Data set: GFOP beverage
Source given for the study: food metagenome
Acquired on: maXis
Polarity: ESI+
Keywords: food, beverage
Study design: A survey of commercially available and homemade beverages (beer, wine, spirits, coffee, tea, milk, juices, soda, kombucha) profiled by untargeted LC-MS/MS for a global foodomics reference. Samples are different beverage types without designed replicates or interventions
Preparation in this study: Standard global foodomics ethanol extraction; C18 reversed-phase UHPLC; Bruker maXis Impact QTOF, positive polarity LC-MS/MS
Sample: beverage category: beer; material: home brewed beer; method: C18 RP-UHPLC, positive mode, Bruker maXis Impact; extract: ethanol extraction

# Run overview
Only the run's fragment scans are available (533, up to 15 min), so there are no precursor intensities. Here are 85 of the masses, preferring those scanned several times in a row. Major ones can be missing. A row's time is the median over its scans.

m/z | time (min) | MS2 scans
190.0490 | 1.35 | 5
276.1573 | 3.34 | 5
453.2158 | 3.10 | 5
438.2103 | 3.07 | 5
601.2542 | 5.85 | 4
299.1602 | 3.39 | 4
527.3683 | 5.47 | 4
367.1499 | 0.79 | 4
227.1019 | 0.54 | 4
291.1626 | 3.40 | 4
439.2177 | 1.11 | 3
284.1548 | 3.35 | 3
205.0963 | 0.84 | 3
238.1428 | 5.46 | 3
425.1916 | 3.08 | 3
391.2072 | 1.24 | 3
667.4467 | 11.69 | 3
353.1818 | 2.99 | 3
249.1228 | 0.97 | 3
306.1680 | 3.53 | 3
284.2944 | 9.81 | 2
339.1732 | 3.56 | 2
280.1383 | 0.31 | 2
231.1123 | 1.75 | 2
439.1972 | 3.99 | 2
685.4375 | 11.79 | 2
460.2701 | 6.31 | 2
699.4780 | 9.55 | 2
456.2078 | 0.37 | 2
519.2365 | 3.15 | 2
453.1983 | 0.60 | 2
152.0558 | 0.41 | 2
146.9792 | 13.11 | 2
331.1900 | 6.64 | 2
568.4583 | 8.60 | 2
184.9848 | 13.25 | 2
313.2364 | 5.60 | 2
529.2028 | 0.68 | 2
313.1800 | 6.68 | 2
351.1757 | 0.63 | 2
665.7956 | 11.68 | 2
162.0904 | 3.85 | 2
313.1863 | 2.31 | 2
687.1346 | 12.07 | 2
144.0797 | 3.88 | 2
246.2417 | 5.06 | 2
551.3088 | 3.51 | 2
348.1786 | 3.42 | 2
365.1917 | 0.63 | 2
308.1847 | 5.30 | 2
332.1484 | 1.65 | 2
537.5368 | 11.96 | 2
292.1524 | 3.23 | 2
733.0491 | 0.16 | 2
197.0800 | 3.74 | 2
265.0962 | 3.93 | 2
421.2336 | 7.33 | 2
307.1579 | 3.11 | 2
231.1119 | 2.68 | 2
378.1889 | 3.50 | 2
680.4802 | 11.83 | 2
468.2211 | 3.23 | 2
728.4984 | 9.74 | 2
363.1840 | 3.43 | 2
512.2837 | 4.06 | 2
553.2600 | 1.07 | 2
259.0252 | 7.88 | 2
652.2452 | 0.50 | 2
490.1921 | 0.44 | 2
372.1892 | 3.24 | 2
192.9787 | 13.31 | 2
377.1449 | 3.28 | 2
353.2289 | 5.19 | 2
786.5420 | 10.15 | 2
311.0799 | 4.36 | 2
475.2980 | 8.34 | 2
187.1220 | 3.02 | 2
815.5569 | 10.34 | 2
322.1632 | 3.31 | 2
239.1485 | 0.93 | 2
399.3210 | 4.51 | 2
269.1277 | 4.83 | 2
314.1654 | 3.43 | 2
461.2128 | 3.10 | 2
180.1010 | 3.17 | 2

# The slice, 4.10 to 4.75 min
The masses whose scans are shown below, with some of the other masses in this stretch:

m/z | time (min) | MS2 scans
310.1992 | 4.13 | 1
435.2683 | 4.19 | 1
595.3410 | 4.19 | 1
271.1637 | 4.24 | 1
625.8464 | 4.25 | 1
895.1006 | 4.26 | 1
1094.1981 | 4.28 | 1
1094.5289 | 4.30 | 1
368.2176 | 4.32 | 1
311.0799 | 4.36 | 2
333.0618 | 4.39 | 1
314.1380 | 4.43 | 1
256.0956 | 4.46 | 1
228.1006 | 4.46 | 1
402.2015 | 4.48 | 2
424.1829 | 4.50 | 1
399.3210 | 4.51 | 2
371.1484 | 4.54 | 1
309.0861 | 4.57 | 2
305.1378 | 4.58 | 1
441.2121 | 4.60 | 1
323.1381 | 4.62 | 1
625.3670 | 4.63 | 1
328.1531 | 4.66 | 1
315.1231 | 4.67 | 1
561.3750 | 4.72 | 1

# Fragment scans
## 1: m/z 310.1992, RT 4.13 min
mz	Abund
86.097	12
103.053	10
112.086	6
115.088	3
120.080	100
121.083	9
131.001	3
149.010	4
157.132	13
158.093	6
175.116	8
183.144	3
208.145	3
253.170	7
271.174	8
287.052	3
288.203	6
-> Small ions: 120.080 C8H10N+, 103.053 C8H7+, 86.097 C5H12N+. Tentative formulas, best first: C17H28NO4+ 0.27.

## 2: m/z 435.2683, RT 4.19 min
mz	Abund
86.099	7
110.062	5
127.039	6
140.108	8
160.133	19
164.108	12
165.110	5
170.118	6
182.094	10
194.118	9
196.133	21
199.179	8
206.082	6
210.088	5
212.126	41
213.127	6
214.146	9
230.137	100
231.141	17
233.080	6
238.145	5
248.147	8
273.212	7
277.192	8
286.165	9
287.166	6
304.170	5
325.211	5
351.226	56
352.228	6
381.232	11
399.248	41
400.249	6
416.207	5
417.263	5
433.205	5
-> Precursor loses 2 H2O to 399.248. Small ions: 160.133 C8H18NO2+.

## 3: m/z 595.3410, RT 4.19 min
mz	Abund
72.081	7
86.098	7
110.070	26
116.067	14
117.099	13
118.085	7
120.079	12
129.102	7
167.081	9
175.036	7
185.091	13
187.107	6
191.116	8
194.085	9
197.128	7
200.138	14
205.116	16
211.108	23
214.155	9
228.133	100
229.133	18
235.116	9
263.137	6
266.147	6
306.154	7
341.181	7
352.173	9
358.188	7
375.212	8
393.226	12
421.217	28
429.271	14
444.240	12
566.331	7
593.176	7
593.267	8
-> Small ions: 129.102 C6H13N2O+, 118.085 C5H12NO2+, 72.081 C4H10N+.

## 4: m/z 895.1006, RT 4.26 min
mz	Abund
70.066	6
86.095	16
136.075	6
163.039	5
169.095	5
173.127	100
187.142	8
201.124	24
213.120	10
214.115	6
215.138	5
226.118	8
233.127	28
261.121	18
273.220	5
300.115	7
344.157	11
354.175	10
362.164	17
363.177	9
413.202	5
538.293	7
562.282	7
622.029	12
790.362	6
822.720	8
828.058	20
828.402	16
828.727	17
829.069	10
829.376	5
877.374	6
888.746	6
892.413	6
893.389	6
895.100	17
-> Small ions: 86.095 C5H12N+, 70.066 C4H8N+.

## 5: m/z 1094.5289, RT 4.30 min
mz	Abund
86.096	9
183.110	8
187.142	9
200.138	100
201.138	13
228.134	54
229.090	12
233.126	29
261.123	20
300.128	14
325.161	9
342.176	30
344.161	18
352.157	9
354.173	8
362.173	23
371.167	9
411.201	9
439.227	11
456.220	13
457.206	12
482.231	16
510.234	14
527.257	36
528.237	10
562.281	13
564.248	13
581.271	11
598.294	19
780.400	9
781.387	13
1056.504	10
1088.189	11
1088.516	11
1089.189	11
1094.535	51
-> Small ions: 86.096 C5H12N+.

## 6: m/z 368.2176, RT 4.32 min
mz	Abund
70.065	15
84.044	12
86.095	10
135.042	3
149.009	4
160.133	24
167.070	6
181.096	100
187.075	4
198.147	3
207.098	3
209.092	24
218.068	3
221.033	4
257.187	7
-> C18H30N3O5+; most likely C18H29N3O5 as [M+H]+. No structure assigned. (p = 0.73).
Fragment ions: m/z 70.065 C4H8N+; m/z 84.044 C4H6NO+; m/z 86.095 C5H12N+; m/z 160.133 C8H18NO2+; m/z 167.070 C9H11O3+; m/z 181.096 C9H13N2O2+; m/z 187.075 C12H11O2+; m/z 209.092 C10H13N2O3+

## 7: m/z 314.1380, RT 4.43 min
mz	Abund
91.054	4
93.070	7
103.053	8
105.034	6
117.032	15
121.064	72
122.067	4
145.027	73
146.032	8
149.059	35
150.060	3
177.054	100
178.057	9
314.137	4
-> feruloyltyramine, C18H19NO4, [M+H]+, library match (level 2). SMILES COc1cc(C=CC(=O)NCCc2ccc(O)cc2)ccc1O.
Fragment ions: m/z 91.054 C7H7+ benzyl/tropylium; m/z 93.070 C7H9+; m/z 103.053 C8H7+; m/z 117.032 C8H5O+; m/z 121.064 C8H9O+ (piece *CCc1ccc(O)cc1); m/z 145.027 C9H5O2+; m/z 149.059 C9H9O2+ (piece *C=Cc1ccc(O)c(OC)c1); m/z 177.054 C10H9O3+ feruloyl acylium; m/z 314.137 precursor

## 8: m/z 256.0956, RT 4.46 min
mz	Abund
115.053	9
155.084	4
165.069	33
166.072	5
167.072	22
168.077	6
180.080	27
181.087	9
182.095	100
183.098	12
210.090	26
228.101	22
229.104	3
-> C15H14NO3+; most likely C15H13NO3 as [M+H]+. No structure assigned. (p = 0.98).
Ranked candidates for C15H13NO3 [M+H]+: O=Cc1ccc2n1C(Cc1ccccc1)C(=O)OC2, p=0.50; O=C(O)Cc1cc2c([nH]1)C(=O)c1ccccc1CC2, p=0.04; other, p=0.46
Fragment ions: m/z 115.053 C9H7+; m/z 155.084 C12H11+; m/z 165.069 C13H9+ loss of C2H5NO3; m/z 167.072 C12H9N+•; m/z 180.080 C13H10N+ loss of C2H4O3; m/z 182.095 C13H12N+ loss of C2H2O3; m/z 210.090 C14H12NO+ loss of CH2O2; m/z 228.101 C14H14NO2+ loss of CO

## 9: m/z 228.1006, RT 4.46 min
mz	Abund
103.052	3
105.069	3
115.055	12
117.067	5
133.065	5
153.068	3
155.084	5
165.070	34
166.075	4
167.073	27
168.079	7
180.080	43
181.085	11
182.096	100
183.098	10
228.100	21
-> Ion formula C14H14NO2+; adduct and structure open. (p = 1.00).
Fragment ions: m/z 115.055 C9H7+; m/z 133.065 C9H9O+ loss of C5H5NO; m/z 155.084 C12H11+ loss of C2H3NO2; m/z 165.070 C13H9+ loss of CH5NO2; m/z 167.073 C12H9N+•; m/z 180.080 C13H10N+ loss of CH4O2; m/z 182.096 C13H12N+ loss of CH2O2; m/z 228.100 precursor

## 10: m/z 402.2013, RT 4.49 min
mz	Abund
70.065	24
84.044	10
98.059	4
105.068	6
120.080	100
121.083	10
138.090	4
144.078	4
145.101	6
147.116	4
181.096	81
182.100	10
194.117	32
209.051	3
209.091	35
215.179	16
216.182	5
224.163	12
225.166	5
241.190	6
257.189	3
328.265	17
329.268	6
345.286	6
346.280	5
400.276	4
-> C21H28N3O5+; most likely C21H27N3O5 as [M+H]+. No structure assigned. (p = 0.83).
Ranked candidates for C21H27N3O5 [M+H]+: CCOC(=O)C(Cc1ccccc1)NC(=O)C1CCCN1C(=O)C1CCC(=O)N1 (in silico), p=0.11; other, p=0.89
Fragment ions: m/z 70.065 C4H8N+; m/z 84.044 C4H6NO+; m/z 105.068 C8H9+; m/z 120.080 C8H10N+; m/z 145.101 C11H13+; m/z 181.096 C9H13N2O2+; m/z 194.117 C11H16NO2+; m/z 209.091 C10H13N2O3+; m/z 215.179 C16H23+; m/z 224.163 C13H22NO2+

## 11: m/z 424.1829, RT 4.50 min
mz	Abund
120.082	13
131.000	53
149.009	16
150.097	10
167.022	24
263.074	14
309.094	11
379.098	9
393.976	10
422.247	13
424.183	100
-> Comes out with scan 10, and together they fit one molecule, C21H27N3O5, as [M+H]+ there and [M+Na]+ here. So this ion is probably C21H27N3NaO5+.

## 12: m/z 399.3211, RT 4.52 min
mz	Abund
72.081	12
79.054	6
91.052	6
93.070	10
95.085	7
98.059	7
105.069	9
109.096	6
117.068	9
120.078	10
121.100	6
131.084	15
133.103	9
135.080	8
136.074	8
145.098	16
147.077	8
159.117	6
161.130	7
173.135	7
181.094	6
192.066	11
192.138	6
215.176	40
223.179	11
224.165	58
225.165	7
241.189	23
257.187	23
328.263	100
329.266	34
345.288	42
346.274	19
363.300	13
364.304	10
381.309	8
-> C22H43N2O4+; most likely C22H42N2O4 as [M+H]+. No structure assigned. (p = 0.88).
Fragment ions: m/z 72.081 C4H10N+; m/z 79.054 C6H7+; m/z 93.070 C7H9+; m/z 95.085 C7H11+; m/z 98.059 C5H8NO+; m/z 105.069 C8H9+; m/z 121.100 C9H13+; m/z 131.084 C10H11+; m/z 135.080 C9H11O+; m/z 136.074 C8H10NO+; m/z 147.077 C5H11N2O3+; m/z 159.117 C12H15+; m/z 161.130 C12H17+; m/z 192.138 C12H18NO+; m/z 223.179 C13H23N2O+; m/z 224.165 C13H22NO2+; m/z 241.189 C13H25N2O2+; m/z 328.263 C22H34NO+; m/z 345.288 C22H37N2O+ loss of 3 H2O; m/z 346.274 C22H36NO2+ loss of 2 H2O + NH3; m/z 363.300 C22H39N2O2+ loss of 2 H2O; m/z 364.304 C22H40N2O2+•; m/z 381.309 C22H41N2O3+ loss of H2O

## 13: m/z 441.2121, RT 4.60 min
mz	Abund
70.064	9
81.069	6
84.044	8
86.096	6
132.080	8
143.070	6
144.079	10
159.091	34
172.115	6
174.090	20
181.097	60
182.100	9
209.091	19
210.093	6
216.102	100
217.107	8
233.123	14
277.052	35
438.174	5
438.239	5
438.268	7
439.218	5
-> Best ion formula, uncertain: C23H29N4O5+. (p = 0.77).
Fragment ions: m/z 70.064 C4H8N+; m/z 81.069 C6H9+; m/z 84.044 C4H6NO+; m/z 86.096 C5H12N+; m/z 132.080 C9H10N+; m/z 143.070 C7H11O3+; m/z 144.079 C10H10N+; m/z 159.091 C10H11N2+; m/z 174.090 C11H12NO+; m/z 181.097 C9H13N2O2+; m/z 209.091 C10H13N2O3+; m/z 216.102 C13H14NO2+; m/z 233.123 C8H17N4O4+

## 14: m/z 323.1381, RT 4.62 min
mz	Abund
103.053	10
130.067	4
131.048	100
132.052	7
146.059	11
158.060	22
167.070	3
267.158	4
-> Tentatively O=C(C=Cc1ccccc1)NCCC1(O)C(=O)Nc2ccccc21 (C19H18N2O3, [M+H]+). (p = 0.68).
Ranked candidates for C19H18N2O3 [M+H]+: O=C(C=Cc1ccccc1)NCCC1(O)C(=O)Nc2ccccc21, p=0.68; other, p=0.32
Fragment ions: m/z 103.053 C8H7+; m/z 131.048 C9H7O+; m/z 146.059 C9H8NO+; m/z 158.060 C10H8NO+

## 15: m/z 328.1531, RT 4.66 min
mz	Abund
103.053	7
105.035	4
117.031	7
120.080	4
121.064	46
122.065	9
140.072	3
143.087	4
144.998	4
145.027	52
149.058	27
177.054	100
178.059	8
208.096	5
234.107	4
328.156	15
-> Ion formula C19H22NO4+; adduct and structure open. (p = 1.00). Class: Cinnamic acids and derivatives.
Fragment ions: m/z 103.053 C8H7+; m/z 121.064 C8H9O+; m/z 145.027 C9H5O2+; m/z 149.058 C9H9O2+; m/z 177.054 C10H9O3+; m/z 208.096 C11H14NO3+; m/z 328.156 precursor

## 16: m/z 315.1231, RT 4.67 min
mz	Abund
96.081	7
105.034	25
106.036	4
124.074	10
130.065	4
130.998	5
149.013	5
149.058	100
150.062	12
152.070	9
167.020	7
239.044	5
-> Tentatively Diethylene glycol dibenzoate, O=C(OCCOCCOC(=O)c1ccccc1)c1ccccc1 (C18H18O5, [M+H]+). A better scan would help confirm this. (p = 0.66).
Ranked candidates for C18H18O5 [M+H]+: Diethylene glycol dibenzoate, O=C(OCCOCCOC(=O)c1ccccc1)c1ccccc1, p=0.66; other, p=0.34
Fragment ions: m/z 105.034 C7H5O+; m/z 149.058 C9H9O2+

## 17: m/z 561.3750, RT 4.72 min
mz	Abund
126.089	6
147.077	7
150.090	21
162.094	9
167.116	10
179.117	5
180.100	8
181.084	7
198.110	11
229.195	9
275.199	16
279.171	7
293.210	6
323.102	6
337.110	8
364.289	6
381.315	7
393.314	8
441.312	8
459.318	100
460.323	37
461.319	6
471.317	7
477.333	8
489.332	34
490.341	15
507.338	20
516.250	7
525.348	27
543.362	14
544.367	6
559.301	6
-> Precursor loses H2O to 543.362. Tentative formulas, best first: C28H53N2O9+ 0.26.

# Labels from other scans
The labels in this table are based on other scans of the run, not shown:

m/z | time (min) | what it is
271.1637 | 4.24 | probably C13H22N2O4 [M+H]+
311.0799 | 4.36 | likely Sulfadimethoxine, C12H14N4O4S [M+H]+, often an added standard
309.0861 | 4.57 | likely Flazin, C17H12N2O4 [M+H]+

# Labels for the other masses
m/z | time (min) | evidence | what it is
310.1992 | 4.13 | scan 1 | unlabelled
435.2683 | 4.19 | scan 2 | unlabelled
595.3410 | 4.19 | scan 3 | unlabelled
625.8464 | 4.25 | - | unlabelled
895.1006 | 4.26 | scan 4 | unlabelled
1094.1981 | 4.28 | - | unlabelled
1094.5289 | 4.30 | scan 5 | unlabelled
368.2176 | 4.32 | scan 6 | probably C18H29N3O5 [M+H]+
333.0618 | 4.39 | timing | probably [M+Na]+ of the molecule that gives 311.0799 (likely Sulfadimethoxine), often an added standard
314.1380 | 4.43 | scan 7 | putatively feruloyltyramine, C18H19NO4 [M+H]+
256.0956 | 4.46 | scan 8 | probably C15H13NO3 [M+H]+
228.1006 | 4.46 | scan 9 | C14H14NO2+
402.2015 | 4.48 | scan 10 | probably C21H27N3O5 [M+H]+
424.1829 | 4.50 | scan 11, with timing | probably [M+Na]+ of the molecule that gives 402.2015 (C21H27N3O5)
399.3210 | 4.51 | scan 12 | probably C22H42N2O4 [M+H]+
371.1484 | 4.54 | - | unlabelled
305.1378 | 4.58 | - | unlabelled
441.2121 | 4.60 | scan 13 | tentatively C23H29N4O5+
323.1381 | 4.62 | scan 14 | tentatively O=C(C=Cc1ccccc1)NCCC1(O)C(=O)Nc2ccccc21, C19H18N2O3 [M+H]+
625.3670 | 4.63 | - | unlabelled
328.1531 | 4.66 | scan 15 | C19H22NO4+
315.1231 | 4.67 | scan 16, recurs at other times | tentatively Diethylene glycol dibenzoate, C18H18O5 [M+H]+, usually a lab contaminant (perhaps background, or a peak's tail)
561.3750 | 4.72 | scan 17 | unlabelled

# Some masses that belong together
- At 4.36 min, 2 masses probably come from one molecule, likely Sulfadimethoxine (C12H14N4O4S), often an added standard: 311.0799 [M+H]+ and 333.0618 [M+Na]+.
- At 4.48 min, 2 masses probably come from one molecule, C21H27N3O5: 402.2015 [M+H]+ and 424.1829 [M+Na]+.